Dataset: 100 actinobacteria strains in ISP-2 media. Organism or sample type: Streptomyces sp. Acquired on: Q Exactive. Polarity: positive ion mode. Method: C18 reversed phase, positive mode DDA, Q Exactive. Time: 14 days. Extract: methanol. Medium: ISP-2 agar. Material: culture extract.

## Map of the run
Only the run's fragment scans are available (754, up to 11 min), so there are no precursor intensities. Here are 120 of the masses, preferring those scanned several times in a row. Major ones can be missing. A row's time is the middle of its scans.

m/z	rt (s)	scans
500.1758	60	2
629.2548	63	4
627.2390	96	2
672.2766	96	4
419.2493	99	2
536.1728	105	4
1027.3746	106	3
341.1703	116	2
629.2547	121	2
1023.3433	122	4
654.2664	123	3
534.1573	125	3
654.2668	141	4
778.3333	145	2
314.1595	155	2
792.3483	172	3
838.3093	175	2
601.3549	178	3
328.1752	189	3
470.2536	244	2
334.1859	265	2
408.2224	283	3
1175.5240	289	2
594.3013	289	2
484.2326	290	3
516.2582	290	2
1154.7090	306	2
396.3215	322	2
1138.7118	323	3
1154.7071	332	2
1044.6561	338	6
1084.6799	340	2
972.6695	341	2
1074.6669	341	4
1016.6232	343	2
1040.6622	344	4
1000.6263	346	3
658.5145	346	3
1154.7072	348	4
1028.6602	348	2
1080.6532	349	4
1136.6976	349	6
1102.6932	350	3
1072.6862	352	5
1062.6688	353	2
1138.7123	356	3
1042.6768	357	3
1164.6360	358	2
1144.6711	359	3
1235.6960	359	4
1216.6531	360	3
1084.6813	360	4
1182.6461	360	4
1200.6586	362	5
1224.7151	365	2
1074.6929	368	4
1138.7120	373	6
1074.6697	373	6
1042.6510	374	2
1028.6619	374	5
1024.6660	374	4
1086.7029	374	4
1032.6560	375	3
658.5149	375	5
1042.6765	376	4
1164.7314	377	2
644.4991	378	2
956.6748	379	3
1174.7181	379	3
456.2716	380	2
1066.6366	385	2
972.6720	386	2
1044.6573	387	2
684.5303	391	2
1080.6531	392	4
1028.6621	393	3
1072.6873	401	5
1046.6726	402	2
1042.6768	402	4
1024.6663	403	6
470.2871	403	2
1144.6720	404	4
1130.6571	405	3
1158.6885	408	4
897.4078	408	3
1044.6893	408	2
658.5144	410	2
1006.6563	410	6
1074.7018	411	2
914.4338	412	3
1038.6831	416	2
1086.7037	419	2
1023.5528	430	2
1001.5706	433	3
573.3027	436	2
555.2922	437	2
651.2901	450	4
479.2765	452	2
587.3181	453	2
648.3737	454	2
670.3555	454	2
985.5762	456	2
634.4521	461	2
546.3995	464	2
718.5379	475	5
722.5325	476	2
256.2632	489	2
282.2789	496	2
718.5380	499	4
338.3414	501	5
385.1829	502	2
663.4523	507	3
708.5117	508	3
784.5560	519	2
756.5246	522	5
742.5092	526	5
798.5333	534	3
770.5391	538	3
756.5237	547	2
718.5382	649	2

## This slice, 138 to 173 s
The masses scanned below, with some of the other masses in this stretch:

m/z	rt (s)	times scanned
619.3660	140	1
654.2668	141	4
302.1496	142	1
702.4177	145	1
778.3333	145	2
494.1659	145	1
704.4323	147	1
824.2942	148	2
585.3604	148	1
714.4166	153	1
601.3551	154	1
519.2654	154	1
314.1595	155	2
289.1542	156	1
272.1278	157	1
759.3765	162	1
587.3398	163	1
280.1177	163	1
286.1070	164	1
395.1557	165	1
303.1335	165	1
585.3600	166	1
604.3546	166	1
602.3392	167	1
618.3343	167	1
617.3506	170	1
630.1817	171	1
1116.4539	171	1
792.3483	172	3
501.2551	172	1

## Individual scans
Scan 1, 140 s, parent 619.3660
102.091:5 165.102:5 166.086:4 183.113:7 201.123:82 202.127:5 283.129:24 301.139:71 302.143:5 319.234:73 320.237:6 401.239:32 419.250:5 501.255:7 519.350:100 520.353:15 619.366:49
C27H50N6O10, [M+H]+: Desferrioxamine G1 or an isomer (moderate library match). NCCCCCN(O)C(=O)CCC(=O)NCCCCCN(O)C(=O)CCC(=O)NCCCCCN(O)C(=O)CCC(=O)O. Compound class: Lipids and lipid-like molecules > Fatty Acyls.
Annotated peaks: 201.123: C9H17N2O3+; 319.234: C14H31N4O4+; 519.350: C23H47N6O7+; 619.366: C27H51N6O10+ (precursor)

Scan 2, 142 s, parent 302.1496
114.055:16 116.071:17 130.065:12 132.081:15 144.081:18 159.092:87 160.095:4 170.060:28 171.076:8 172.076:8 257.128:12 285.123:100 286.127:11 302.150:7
Tentative: trp-pro (C16H19N3O3, [M+H]+), NC(Cc1c[nH]c2ccccc12)C(=O)N1CCCC1C(=O)O, or a close isomer.
Annotated peaks: 132.081: C9H10N+; 144.081: C10H10N+; 159.092: C10H11N2+; 170.060: C11H8NO+; 257.128: C15H17N2O2+ (loss of CH3NO); 285.123: C16H17N2O3+ (loss of NH3); 302.150: C16H20N3O3+ (precursor)

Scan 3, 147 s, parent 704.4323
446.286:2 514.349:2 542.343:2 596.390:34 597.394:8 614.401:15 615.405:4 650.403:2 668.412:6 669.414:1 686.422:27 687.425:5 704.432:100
Neutral losses: H2O to 686.422, 2 H2O to 668.412. Tentative formulas, best first: C46H58NO5+ 0.43. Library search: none.

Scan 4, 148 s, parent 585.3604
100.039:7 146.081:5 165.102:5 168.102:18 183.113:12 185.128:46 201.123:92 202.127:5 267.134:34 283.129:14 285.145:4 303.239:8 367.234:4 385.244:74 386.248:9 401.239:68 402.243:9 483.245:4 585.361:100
Tentative: dehydroxynocardamine (C27H48N6O8, [M+H]+), O=C1CCC(=O)NCCCCCN(O)C(=O)CCC(=O)NCCCCCN(O)C(=O)CCC(=O)NCCCCCN1, or a close isomer.
Annotated peaks: 100.039: C4H6NO2+; 165.102: C9H13N2O+; 168.102: C9H14NO2+; 183.113: C9H15N2O2+; 185.128: C9H17N2O2+; 201.123: C9H17N2O3+; 303.239: C14H31N4O3+; 385.244: C18H33N4O5+; 401.239: C18H33N4O6+; 585.361: C27H49N6O8+ (precursor)

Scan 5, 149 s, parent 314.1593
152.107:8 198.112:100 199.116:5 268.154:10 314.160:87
C15H24NO6+; most likely C15H23NO6 as [M+H]+. No structure assigned. Confidence 0.92.
Annotated peaks: 152.107: C9H14NO+; 198.112: C10H16NO3+; 268.154: C14H22NO4+ (loss of CH2O2); 314.160: C15H24NO6+ (precursor)

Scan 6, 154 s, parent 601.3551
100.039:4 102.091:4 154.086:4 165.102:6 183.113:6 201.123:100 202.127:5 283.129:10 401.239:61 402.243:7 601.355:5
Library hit: deferrioxamine E; C27H48N6O9; [M+H]+; O=C1CCC(=O)N(O)CCCCCNC(=O)CCC(=O)N(O)CCCCCNC(=O)CCC(=O)N(O)CCCCCN1.
Annotated peaks: 100.039: C4H6NO2+; 102.091: C5H12NO+; 154.086: C8H12NO2+; 165.102: C9H13N2O+; 183.113: C9H15N2O2+; 201.123: C9H17N2O3+; 401.239: C18H33N4O6+; 601.355: C27H49N6O9+ (precursor)

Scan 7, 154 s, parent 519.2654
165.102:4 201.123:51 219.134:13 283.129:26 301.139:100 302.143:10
C22H39N4O10+; most likely C22H38N4O10 as [M+H]+. No structure assigned. Confidence 0.97. Class: Fatty Acyls.
Annotated peaks: 165.102: C9H13N2O+; 201.123: C9H17N2O3+; 219.134: C9H19N2O4+; 283.129: C13H19N2O5+; 301.139: C13H21N2O6+
Ranked candidates for C22H38N4O10 [M+H]+: O=C(O)CCC(=O)NCCCCCN(O)C(=O)CCC(=O)NCCCCCN(O)C(=O)CCC(=O)O (in silico) 22%; not listed 78%

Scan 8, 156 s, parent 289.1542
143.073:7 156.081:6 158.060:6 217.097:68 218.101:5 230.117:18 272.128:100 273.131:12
C16H21N2O3+; most likely C16H20N2O3 as [M+H]+. No structure assigned. Confidence 0.93.
Annotated peaks: 156.081: C11H10N+; 158.060: C10H8NO+; 217.097: C12H13N2O2+ (loss of C4H8O); 230.117: C14H16NO2+ (loss of C2H5NO); 272.128: C16H18NO3+ (loss of NH3)

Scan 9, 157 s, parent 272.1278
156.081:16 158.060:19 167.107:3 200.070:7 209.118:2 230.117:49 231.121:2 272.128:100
Appears at about the same time as scan 8, and together they fit one molecule, C16H20N2O3, as [M+H]+ there and [M+H-NH3]+ here. So this ion is probably C16H18NO3+.
Annotated peaks: 156.081: C11H10N+; 158.060: C10H8NO+; 167.107: C10H15O2+; 200.070: C12H10NO2+ (loss of C4H8O); 230.117: C14H16NO2+ (loss of C2H2O); 272.128: C16H18NO3+ (precursor)

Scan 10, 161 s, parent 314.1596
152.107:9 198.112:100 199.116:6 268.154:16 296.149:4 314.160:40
C15H24NO6+; most likely C15H23NO6 as [M+H]+. No structure assigned. Confidence 0.92.
Annotated peaks: 152.107: C9H14NO+; 198.112: C10H16NO3+; 268.154: C14H22NO4+ (loss of CH2O2); 296.149: C15H22NO5+ (loss of H2O); 314.160: C15H24NO6+ (precursor)

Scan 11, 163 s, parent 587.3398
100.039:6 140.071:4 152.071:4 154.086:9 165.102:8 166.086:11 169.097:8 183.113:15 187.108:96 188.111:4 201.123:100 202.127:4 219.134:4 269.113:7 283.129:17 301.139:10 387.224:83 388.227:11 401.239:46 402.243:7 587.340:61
[M+H]+ of desmethylenylnocardamine (C26H46N6O9); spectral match. O=C1CCC(=O)N(O)CCCCCNC(=O)CCC(=O)N(O)CCCCNC(=O)CCC(=O)N(O)CCCCCN1 Stereochemistry is not determined.
Annotated peaks: 100.039: C4H6NO2+; 140.071: C7H10NO2+; 152.071: C8H10NO2+; 154.086: C8H12NO2+; 165.102: C9H13N2O+; 166.086: C9H12NO2+; 169.097: C8H13N2O2+; 183.113: C9H15N2O2+; 187.108: C8H15N2O3+; 201.123: C9H17N2O3+; 219.134: C9H19N2O4+; 387.224: C17H31N4O6+; 401.239: C18H33N4O6+; 587.340: C26H47N6O9+ (precursor)

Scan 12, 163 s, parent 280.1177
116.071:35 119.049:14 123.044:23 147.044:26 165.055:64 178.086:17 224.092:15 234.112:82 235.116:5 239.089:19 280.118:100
C14H18NO5+; most likely C14H17NO5 as [M+H]+. No structure assigned. Confidence 0.95. Class: Carboxylic acids and derivatives.
Annotated peaks: 116.071: C5H10NO2+; 119.049: C8H7O+; 123.044: C7H7O2+; 147.044: C9H7O2+; 165.055: C9H9O3+; 178.086: C10H12NO2+; 224.092: C11H14NO4+ (loss of C3H4O); 234.112: C13H16NO3+ (loss of CH2O2); 280.118: C14H18NO5+ (precursor)

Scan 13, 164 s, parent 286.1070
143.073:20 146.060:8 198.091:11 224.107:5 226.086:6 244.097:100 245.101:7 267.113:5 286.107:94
The ion is C16H16NO4+. Confidence 1.00.
Annotated peaks: 143.073: C10H9N+•; 146.060: C9H8NO+; 198.091: C13H12NO+ (loss of C3H4O3); 224.107: C15H14NO+ (loss of CH2O3); 226.086: C14H12NO2+ (loss of C2H4O2); 244.097: C14H14NO3+ (loss of C2H2O); 286.107: C16H16NO4+ (precursor)

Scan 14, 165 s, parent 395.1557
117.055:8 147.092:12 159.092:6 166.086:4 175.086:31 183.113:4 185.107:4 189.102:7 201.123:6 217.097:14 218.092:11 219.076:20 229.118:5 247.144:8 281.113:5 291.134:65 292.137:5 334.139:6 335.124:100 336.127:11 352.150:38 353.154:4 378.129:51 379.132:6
C17H23N4O7+; most likely C17H22N4O7 as [M+H]+. No structure assigned. Confidence 0.93.
Annotated peaks: 117.055: C5H9O3+; 147.092: C9H11N2+; 159.092: C10H11N2+; 166.086: C9H12NO2+; 175.086: C10H11N2O+; 183.113: C9H15N2O2+; 185.107: C12H13N2+; 189.102: C11H13N2O+; 201.123: C9H17N2O3+; 217.097: C12H13N2O2+; 218.092: C11H12N3O2+; 219.076: C11H11N2O3+; 229.118: C10H17N2O4+; 247.144: C14H19N2O2+; 281.113: C13H17N2O5+; 291.134: C15H19N2O4+; 334.139: C16H20N3O5+ (loss of CH3NO2); 335.124: C16H19N2O6+ (loss of CH4N2O); 352.150: C16H22N3O6+ (loss of HNCO); 378.129: C17H20N3O7+ (loss of NH3)
Ranked candidates for C17H22N4O7 [M+H]+: Cc1cc2nc(C(=O)NC(N)=O)c(=O)n(CC(O)C(O)C(O)CO)c2cc1C (in silico) 11%; not listed 89%

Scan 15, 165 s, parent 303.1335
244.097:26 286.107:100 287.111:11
C16H19N2O4+; most likely C16H18N2O4 as [M+H]+. No structure assigned. Confidence 0.94.
Annotated peaks: 244.097: C14H14NO3+ (loss of C2H5NO); 286.107: C16H16NO4+ (loss of NH3)

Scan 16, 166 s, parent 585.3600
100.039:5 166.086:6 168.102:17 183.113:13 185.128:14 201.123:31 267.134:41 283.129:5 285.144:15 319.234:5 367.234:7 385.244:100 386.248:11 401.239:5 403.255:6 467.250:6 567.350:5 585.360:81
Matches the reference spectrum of dehydroxynocardamine. Formula C27H48N6O8, ion [M+H]+, structure C1(=O)CCC(=O)N(O)CCCCCNC(=O)CCC(=O)NCCCCCNC(=O)CCC(=O)N(O)CCCCCN1. Compound class: Macrolactams.
Annotated peaks: 100.039: C4H6NO2+; 166.086: C9H12NO2+; 168.102: C9H14NO2+; 183.113: C9H15N2O2+; 185.128: C9H17N2O2+; 201.123: C9H17N2O3+; 319.234: C14H31N4O4+; 385.244: C18H33N4O5+; 401.239: C18H33N4O6+; 403.255: C18H35N4O6+; 467.250: C22H35N4O7+; 585.360: C27H49N6O8+ (precursor)

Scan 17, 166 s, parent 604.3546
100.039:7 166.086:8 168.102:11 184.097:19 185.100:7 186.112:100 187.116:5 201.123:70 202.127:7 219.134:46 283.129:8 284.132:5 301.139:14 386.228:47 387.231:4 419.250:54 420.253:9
C27H50N5O10+; most likely C27H49N5O10 as [M+H]+. No structure assigned. Confidence 0.97. Class: Fatty Acyls.
Annotated peaks: 100.039: C4H6NO2+; 166.086: C9H12NO2+; 168.102: C9H14NO2+; 184.097: C9H14NO3+; 186.112: C9H16NO3+; 201.123: C9H17N2O3+; 219.134: C9H19N2O4+; 283.129: C13H19N2O5+; 301.139: C13H21N2O6+; 386.228: C18H32N3O6+; 419.250: C18H35N4O7+
Ranked candidates for C27H49N5O10 [M+H]+: O=C(O)CCC(=O)NCCCCCN(O)C(=O)CCC(=O)NCCCCCN(O)C(=O)CCC(=O)NCCCCCO (in silico) 7%; CCCCCN(O)C(=O)CCC(=O)NCCCCCN(O)C(=O)CCC(=O)NCCCCCN(O)C(=O)CCC(=O)O (in silico) 4%; not listed 89%

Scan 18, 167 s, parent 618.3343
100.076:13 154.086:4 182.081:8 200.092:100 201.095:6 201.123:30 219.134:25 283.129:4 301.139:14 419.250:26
C27H48N5O11+; most likely C27H47N5O11 as [M+H]+. No structure assigned. Confidence 0.97. Class: Fatty Acyls.
Annotated peaks: 100.076: C5H10NO+; 154.086: C8H12NO2+; 182.081: C9H12NO3+; 200.092: C9H14NO4+; 201.123: C9H17N2O3+; 219.134: C9H19N2O4+; 283.129: C13H19N2O5+; 301.139: C13H21N2O6+; 419.250: C18H35N4O7+

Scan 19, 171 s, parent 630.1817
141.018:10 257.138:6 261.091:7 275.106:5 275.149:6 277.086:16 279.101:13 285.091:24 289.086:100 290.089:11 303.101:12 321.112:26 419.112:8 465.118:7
C30H32NO14+; most likely C30H28O14 as [M+NH4]+. No structure assigned. Confidence 0.96.
Annotated peaks: 141.018: C6H5O4+; 257.138: C13H21O5+; 261.091: C18H13O2+; 275.106: C19H15O2+; 275.149: C13H23O6+; 277.086: C18H13O3+; 279.101: C18H15O3+; 285.091: C20H13O2+; 289.086: C19H13O3+; 303.101: C20H15O3+; 321.112: C20H17O4+; 419.112: C24H19O7+; 465.118: C25H21O9+

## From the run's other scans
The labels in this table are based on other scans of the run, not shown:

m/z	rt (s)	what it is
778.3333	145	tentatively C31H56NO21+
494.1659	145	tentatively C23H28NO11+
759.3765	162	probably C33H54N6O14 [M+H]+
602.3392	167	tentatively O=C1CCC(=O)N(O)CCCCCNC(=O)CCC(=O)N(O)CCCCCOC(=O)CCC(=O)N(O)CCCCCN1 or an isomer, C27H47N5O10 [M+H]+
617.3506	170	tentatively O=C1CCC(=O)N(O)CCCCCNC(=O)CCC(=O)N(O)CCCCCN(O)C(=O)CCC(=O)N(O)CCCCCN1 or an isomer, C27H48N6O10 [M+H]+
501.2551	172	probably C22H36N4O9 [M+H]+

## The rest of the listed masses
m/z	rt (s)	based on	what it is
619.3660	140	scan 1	tentatively Desferrioxamine G1 or an isomer, C27H50N6O10 [M+H]+
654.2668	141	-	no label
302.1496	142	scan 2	tentatively trp-pro or an isomer, C16H19N3O3 [M+H]+
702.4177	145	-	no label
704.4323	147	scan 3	no label
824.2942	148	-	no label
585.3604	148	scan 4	tentatively dehydroxynocardamine or an isomer, C27H48N6O8 [M+H]+
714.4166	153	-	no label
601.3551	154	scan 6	putatively deferrioxamine E, C27H48N6O9 [M+H]+
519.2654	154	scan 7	probably C22H38N4O10 [M+H]+
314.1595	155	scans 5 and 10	probably C15H23NO6 [M+H]+
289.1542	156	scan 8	probably C16H20N2O3 [M+H]+
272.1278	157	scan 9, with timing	probably [M+H-NH3]+ of the molecule that gives 289.1542 (C16H20N2O3)
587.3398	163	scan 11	putatively desmethylenylnocardamine, C26H46N6O9 [M+H]+
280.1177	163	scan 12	probably C14H17NO5 [M+H]+
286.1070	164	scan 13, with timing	probably [M+H-NH3]+ of the molecule that gives 303.1335 (C16H18N2O4)
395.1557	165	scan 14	probably C17H22N4O7 [M+H]+
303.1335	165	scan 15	probably C16H18N2O4 [M+H]+
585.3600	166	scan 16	putatively dehydroxynocardamine, C27H48N6O8 [M+H]+
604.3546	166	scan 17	probably C27H49N5O10 [M+H]+
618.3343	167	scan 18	probably C27H47N5O11 [M+H]+
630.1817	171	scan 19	probably C30H28O14 [M+NH4]+
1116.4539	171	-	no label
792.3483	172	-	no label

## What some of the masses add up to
- At 156 s, 2 masses probably come from one molecule, C16H20N2O3: 289.1542 [M+H]+ and 272.1278 [M+H-NH3]+.
- At 165 s, 2 masses probably come from one molecule, C16H18N2O4: 303.1335 [M+H]+ and 286.1070 [M+H-NH3]+.